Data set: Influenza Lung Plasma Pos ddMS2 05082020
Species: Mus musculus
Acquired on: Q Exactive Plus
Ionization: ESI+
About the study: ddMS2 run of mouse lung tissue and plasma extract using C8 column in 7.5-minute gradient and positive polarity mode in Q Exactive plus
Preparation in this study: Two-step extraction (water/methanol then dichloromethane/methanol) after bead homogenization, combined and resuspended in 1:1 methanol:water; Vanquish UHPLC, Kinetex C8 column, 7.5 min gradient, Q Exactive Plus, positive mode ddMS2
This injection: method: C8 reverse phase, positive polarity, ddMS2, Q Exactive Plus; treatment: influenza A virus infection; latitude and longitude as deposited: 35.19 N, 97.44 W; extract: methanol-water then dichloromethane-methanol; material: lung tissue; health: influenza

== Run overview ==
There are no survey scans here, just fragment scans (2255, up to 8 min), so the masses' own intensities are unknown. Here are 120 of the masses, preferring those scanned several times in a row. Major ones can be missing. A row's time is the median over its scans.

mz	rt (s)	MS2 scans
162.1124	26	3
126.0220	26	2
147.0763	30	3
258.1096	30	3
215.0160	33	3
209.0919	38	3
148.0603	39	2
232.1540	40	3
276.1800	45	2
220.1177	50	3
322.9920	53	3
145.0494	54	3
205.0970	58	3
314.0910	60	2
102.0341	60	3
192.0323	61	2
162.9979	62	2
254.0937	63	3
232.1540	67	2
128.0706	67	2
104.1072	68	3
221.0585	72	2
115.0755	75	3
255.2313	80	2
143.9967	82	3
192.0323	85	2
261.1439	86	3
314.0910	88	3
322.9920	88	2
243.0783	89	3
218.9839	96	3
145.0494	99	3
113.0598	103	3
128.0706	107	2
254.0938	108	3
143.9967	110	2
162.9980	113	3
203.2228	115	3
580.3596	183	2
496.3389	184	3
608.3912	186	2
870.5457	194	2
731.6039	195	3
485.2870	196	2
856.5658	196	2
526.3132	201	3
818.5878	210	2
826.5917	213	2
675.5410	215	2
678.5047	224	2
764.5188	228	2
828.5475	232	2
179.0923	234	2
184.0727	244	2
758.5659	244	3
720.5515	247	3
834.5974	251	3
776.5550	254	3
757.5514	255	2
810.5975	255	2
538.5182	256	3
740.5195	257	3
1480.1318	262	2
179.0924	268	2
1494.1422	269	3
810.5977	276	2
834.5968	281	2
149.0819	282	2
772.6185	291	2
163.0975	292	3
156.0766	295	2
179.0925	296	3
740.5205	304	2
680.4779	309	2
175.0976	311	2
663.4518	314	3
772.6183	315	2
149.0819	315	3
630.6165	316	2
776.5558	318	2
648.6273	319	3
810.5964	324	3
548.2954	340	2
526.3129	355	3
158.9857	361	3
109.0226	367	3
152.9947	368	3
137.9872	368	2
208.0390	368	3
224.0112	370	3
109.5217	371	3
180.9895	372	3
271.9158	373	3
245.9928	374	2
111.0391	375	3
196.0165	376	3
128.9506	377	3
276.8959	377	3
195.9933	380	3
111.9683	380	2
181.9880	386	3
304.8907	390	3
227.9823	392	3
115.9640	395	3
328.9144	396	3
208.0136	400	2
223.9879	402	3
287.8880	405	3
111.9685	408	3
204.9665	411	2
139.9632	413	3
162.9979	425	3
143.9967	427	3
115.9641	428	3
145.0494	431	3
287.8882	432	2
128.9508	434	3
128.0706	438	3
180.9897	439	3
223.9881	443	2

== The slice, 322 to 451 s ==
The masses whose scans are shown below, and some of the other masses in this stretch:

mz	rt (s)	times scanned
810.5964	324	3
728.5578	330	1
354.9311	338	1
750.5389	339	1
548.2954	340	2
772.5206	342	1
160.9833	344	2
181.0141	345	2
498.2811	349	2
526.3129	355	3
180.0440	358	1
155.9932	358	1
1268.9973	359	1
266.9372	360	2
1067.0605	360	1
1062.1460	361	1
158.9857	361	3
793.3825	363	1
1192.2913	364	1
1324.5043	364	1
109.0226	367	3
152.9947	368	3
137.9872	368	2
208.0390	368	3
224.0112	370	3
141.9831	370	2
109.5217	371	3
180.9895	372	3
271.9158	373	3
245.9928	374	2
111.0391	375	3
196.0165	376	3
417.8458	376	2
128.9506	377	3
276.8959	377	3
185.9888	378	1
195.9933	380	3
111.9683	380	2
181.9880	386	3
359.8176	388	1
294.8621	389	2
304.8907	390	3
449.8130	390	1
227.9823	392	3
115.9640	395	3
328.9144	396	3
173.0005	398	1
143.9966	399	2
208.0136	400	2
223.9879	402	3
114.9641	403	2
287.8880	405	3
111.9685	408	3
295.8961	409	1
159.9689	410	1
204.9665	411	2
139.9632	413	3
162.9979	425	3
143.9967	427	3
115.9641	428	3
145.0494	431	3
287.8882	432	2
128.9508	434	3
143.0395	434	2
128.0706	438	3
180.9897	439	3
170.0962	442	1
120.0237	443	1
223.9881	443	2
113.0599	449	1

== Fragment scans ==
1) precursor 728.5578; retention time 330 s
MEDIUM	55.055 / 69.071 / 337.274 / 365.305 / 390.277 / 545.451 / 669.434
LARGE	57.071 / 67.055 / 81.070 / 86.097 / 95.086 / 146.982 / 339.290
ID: C41H79NO7P+; most likely C41H78NO7P as [M+H]+. No structure assigned. Likely class: Glycerophospholipids. This scan alone may not settle the call.
Peaks: 55.055: C4H7+; 57.071: C4H9+; 67.055: C5H7+; 69.071: C5H9+; 81.070: C6H9+; 86.097: C5H12N+; 95.086: C7H11+; 337.274: C21H37O3+; 339.290: C21H39O3+; 365.305: C23H41O3+; 390.277: C20H41NO4P+

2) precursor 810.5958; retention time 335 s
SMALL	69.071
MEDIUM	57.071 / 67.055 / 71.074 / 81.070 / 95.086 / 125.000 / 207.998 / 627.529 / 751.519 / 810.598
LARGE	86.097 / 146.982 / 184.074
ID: C46H85NO8P+; most likely C46H84NO8P as [M+H]+. No structure assigned. Likely class: Glycerophospholipids. This scan alone may not settle the call.
Peaks: 57.071: C4H9+; 67.055: C5H7+; 69.071: C5H9+; 81.070: C6H9+; 86.097: C5H12N+; 95.086: C7H11+; 125.000: C2H6O4P+; 184.074: C5H15NO4P+; 810.598: C46H85NO8P+ (precursor)

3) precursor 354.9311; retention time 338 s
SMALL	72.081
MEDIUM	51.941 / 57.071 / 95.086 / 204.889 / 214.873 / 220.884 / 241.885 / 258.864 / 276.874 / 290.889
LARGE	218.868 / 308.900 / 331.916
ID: Likely inorganic or metal-containing ion.

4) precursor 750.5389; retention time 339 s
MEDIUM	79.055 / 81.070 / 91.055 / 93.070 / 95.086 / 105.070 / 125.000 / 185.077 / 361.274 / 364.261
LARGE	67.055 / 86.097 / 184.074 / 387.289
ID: Best ion formula, uncertain: C41H78NNaO7P+. This ion alone may not settle the call.
Peaks: 67.055: C5H7+; 79.055: C6H7+; 81.070: C6H9+; 86.097: C5H12N+; 91.055: C7H7+; 93.070: C7H9+; 95.086: C7H11+; 105.070: C8H9+; 361.274: C23H37O3+; 387.289: C23H40NaO3+

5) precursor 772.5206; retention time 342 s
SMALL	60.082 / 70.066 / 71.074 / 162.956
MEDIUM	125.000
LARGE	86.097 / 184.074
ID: Fragments with one fitting formula: 86.097 C5H12N+, 70.066 C4H8N+, 60.082 C3H10N+. No confident formula. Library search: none.

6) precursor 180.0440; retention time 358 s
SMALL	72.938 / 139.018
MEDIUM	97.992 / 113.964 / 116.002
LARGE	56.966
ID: Reads as calcium adduct ion (CaC6H10N3O+).

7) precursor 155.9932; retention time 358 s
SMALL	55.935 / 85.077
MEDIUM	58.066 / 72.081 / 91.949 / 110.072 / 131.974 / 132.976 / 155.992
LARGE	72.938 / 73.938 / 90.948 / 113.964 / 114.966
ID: Likely inorganic or metal-containing ion.

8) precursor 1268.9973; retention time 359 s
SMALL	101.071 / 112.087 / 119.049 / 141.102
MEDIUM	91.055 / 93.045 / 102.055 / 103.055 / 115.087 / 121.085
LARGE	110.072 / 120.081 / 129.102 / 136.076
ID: Fragments with one fitting formula: 136.076 C8H10NO+, 120.081 C8H10N+, 115.087 C5H11N2O+, 112.087 C5H10N3+, 110.072 C5H8N3+, 103.055 C8H7+, 102.055 C4H8NO2+, 101.071 C4H9N2O+, 93.045 C5H5N2+, 91.055 C7H7+. Possible markers: 136.076 (tyrosine immonium), 120.081 (phenylalanine immonium), 110.072 (histidine immonium). No confident formula. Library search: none.

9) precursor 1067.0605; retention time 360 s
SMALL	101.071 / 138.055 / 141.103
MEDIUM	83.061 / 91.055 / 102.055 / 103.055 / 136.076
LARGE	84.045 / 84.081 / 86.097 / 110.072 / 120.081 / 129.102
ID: Fragments with one fitting formula: 141.103 C7H13N2O+, 136.076 C8H10NO+, 120.081 C8H10N+, 110.072 C5H8N3+, 103.055 C8H7+, 102.055 C4H8NO2+, 101.071 C4H9N2O+, 91.055 C7H7+, 86.097 C5H12N+, 84.081 C5H10N+, 84.045 C4H6NO+, 83.061 C4H7N2+. Possible markers: 136.076 (tyrosine immonium), 120.081 (phenylalanine immonium), 110.072 (histidine immonium). No confident formula. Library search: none.

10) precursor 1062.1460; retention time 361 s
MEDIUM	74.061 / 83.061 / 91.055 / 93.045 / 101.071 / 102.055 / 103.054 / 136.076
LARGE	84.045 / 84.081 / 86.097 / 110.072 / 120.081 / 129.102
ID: Fragments with one fitting formula: 136.076 C8H10NO+, 120.081 C8H10N+, 110.072 C5H8N3+, 103.054 C8H7+, 102.055 C4H8NO2+, 101.071 C4H9N2O+, 93.045 C5H5N2+, 91.055 C7H7+, 86.097 C5H12N+, 84.081 C5H10N+, 84.045 C4H6NO+, 83.061 C4H7N2+, 74.061 C3H8NO+. Possible markers: 136.076 (tyrosine immonium), 120.081 (phenylalanine immonium), 110.072 (histidine immonium). No confident formula. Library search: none.

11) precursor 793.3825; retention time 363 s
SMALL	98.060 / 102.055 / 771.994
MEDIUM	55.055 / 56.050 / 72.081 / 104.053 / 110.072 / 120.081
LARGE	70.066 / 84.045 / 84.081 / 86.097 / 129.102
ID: Fragments with one fitting formula: 120.081 C8H10N+, 110.072 C5H8N3+, 102.055 C4H8NO2+, 86.097 C5H12N+, 84.081 C5H10N+, 84.045 C4H6NO+, 72.081 C4H10N+, 70.066 C4H8N+, 56.050 C3H6N+, 55.055 C4H7+. Possible markers: 110.072 (histidine immonium), 86.097 (leucine or isoleucine immonium), 84.081 (lysine or pipecolate immonium). No confident formula. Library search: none.

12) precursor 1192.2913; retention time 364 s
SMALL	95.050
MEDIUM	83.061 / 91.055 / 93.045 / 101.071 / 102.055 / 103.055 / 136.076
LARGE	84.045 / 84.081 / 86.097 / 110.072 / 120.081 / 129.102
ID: Fragments with one fitting formula: 136.076 C8H10NO+, 120.081 C8H10N+, 110.072 C5H8N3+, 103.055 C8H7+, 102.055 C4H8NO2+, 101.071 C4H9N2O+, 95.050 C6H7O+, 93.045 C5H5N2+, 91.055 C7H7+, 86.097 C5H12N+, 84.081 C5H10N+, 84.045 C4H6NO+, 83.061 C4H7N2+. Possible markers: 136.076 (tyrosine immonium), 120.081 (phenylalanine immonium), 110.072 (histidine immonium). No confident formula. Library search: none.

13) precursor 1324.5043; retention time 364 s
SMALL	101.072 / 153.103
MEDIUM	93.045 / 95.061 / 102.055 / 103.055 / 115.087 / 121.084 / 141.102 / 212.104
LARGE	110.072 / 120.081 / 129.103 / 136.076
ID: Fragments with one fitting formula: 153.103 C8H13N2O+, 129.103 C6H13N2O+, 120.081 C8H10N+, 115.087 C5H11N2O+, 110.072 C5H8N3+, 103.055 C8H7+, 102.055 C4H8NO2+, 101.072 C4H9N2O+, 95.061 C5H7N2+, 93.045 C5H5N2+. Possible markers: 120.081 (phenylalanine immonium), 110.072 (histidine immonium). No confident formula. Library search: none.

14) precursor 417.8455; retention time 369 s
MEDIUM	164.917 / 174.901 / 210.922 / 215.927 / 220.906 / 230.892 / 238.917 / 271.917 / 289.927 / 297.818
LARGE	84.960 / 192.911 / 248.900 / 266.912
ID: Likely inorganic or metal-containing ion.

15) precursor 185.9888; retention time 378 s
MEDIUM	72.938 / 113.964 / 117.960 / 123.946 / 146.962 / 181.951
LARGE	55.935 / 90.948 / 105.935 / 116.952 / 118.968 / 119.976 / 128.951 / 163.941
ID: Likely inorganic or metal-containing ion.

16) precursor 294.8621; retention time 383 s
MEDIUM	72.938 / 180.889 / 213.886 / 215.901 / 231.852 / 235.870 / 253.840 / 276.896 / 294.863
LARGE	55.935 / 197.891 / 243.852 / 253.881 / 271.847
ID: Likely inorganic or metal-containing ion.

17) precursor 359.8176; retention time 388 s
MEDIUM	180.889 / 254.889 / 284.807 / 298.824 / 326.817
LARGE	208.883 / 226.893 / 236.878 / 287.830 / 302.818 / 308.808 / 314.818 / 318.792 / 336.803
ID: Likely inorganic or metal-containing ion.

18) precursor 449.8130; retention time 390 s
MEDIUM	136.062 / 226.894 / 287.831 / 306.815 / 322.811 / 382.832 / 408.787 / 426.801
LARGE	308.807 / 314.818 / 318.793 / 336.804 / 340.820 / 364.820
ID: Likely inorganic or metal-containing ion.

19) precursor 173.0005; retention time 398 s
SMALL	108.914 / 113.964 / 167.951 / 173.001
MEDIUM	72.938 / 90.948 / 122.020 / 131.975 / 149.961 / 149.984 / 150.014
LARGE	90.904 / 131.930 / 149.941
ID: Likely inorganic or metal-containing ion.

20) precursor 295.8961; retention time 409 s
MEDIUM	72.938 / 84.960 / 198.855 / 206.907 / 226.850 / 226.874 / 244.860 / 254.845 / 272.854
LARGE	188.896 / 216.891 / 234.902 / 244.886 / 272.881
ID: Likely inorganic or metal-containing ion.

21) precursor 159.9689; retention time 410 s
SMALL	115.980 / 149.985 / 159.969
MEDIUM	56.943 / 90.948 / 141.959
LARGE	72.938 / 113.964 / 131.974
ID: Likely inorganic or metal-containing ion.

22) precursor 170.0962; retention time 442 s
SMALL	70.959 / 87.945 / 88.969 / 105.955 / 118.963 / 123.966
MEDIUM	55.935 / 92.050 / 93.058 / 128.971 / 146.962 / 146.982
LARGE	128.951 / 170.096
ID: Composition C12H12N+; not identified further.

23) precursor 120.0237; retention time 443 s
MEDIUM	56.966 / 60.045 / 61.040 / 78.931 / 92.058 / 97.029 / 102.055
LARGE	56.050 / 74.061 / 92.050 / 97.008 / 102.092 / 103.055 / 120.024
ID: Fragments with one fitting formula: 60.045 C2H6NO+, 56.050 C3H6N+. No confident formula. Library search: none.

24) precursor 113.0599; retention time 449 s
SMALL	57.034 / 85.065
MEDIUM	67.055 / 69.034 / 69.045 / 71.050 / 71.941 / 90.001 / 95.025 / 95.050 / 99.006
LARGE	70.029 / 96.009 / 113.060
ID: C6H9O2+; most likely C6H8O2 as [M+H]+. No structure assigned.

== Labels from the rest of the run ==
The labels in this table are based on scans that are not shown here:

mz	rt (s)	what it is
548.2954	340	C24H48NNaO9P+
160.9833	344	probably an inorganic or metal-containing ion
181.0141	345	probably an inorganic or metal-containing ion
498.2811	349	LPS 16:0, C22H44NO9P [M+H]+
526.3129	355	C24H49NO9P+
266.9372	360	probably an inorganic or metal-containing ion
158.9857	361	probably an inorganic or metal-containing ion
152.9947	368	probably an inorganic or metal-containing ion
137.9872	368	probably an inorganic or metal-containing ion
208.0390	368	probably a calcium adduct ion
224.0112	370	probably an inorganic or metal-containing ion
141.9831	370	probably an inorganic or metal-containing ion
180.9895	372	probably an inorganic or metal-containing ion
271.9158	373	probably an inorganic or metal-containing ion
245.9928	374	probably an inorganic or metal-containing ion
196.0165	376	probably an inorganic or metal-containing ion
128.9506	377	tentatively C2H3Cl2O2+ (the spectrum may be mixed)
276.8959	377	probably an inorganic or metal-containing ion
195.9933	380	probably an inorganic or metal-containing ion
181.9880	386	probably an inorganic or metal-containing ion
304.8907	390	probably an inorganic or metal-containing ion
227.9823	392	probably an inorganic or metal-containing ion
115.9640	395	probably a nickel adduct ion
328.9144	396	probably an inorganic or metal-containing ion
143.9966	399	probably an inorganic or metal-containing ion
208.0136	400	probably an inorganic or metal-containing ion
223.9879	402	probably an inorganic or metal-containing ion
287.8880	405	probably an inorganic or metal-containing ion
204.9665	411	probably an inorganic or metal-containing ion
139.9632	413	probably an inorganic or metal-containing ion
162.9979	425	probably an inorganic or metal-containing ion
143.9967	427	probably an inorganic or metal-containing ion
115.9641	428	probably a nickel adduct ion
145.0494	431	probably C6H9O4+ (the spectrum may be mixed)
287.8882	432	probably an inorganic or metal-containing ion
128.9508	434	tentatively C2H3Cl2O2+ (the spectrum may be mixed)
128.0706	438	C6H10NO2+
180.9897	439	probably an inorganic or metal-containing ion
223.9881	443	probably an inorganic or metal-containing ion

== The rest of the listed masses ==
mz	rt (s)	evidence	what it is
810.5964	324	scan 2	probably C46H84NO8P [M+H]+
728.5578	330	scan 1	probably C41H78NO7P [M+H]+
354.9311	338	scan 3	probably an inorganic or metal-containing ion
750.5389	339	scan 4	tentatively C41H78NNaO7P+
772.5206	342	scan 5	unassigned
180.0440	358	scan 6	probably a calcium adduct ion
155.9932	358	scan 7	probably an inorganic or metal-containing ion
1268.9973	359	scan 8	unassigned
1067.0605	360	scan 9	unassigned
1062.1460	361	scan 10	unassigned
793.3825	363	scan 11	unassigned
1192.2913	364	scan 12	unassigned
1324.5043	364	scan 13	unassigned
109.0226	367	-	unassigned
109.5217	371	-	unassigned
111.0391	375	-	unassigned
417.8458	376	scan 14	probably an inorganic or metal-containing ion
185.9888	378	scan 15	probably an inorganic or metal-containing ion
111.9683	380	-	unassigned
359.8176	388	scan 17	probably an inorganic or metal-containing ion
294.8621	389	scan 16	probably an inorganic or metal-containing ion
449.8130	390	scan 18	probably an inorganic or metal-containing ion
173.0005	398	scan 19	probably an inorganic or metal-containing ion
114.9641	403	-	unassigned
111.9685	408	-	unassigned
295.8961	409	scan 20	probably an inorganic or metal-containing ion
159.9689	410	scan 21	probably an inorganic or metal-containing ion
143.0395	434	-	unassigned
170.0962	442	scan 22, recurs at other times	probably C12H12N+ (perhaps background, or a peak's tail)
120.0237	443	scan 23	unassigned
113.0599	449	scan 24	probably C6H8O2 [M+H]+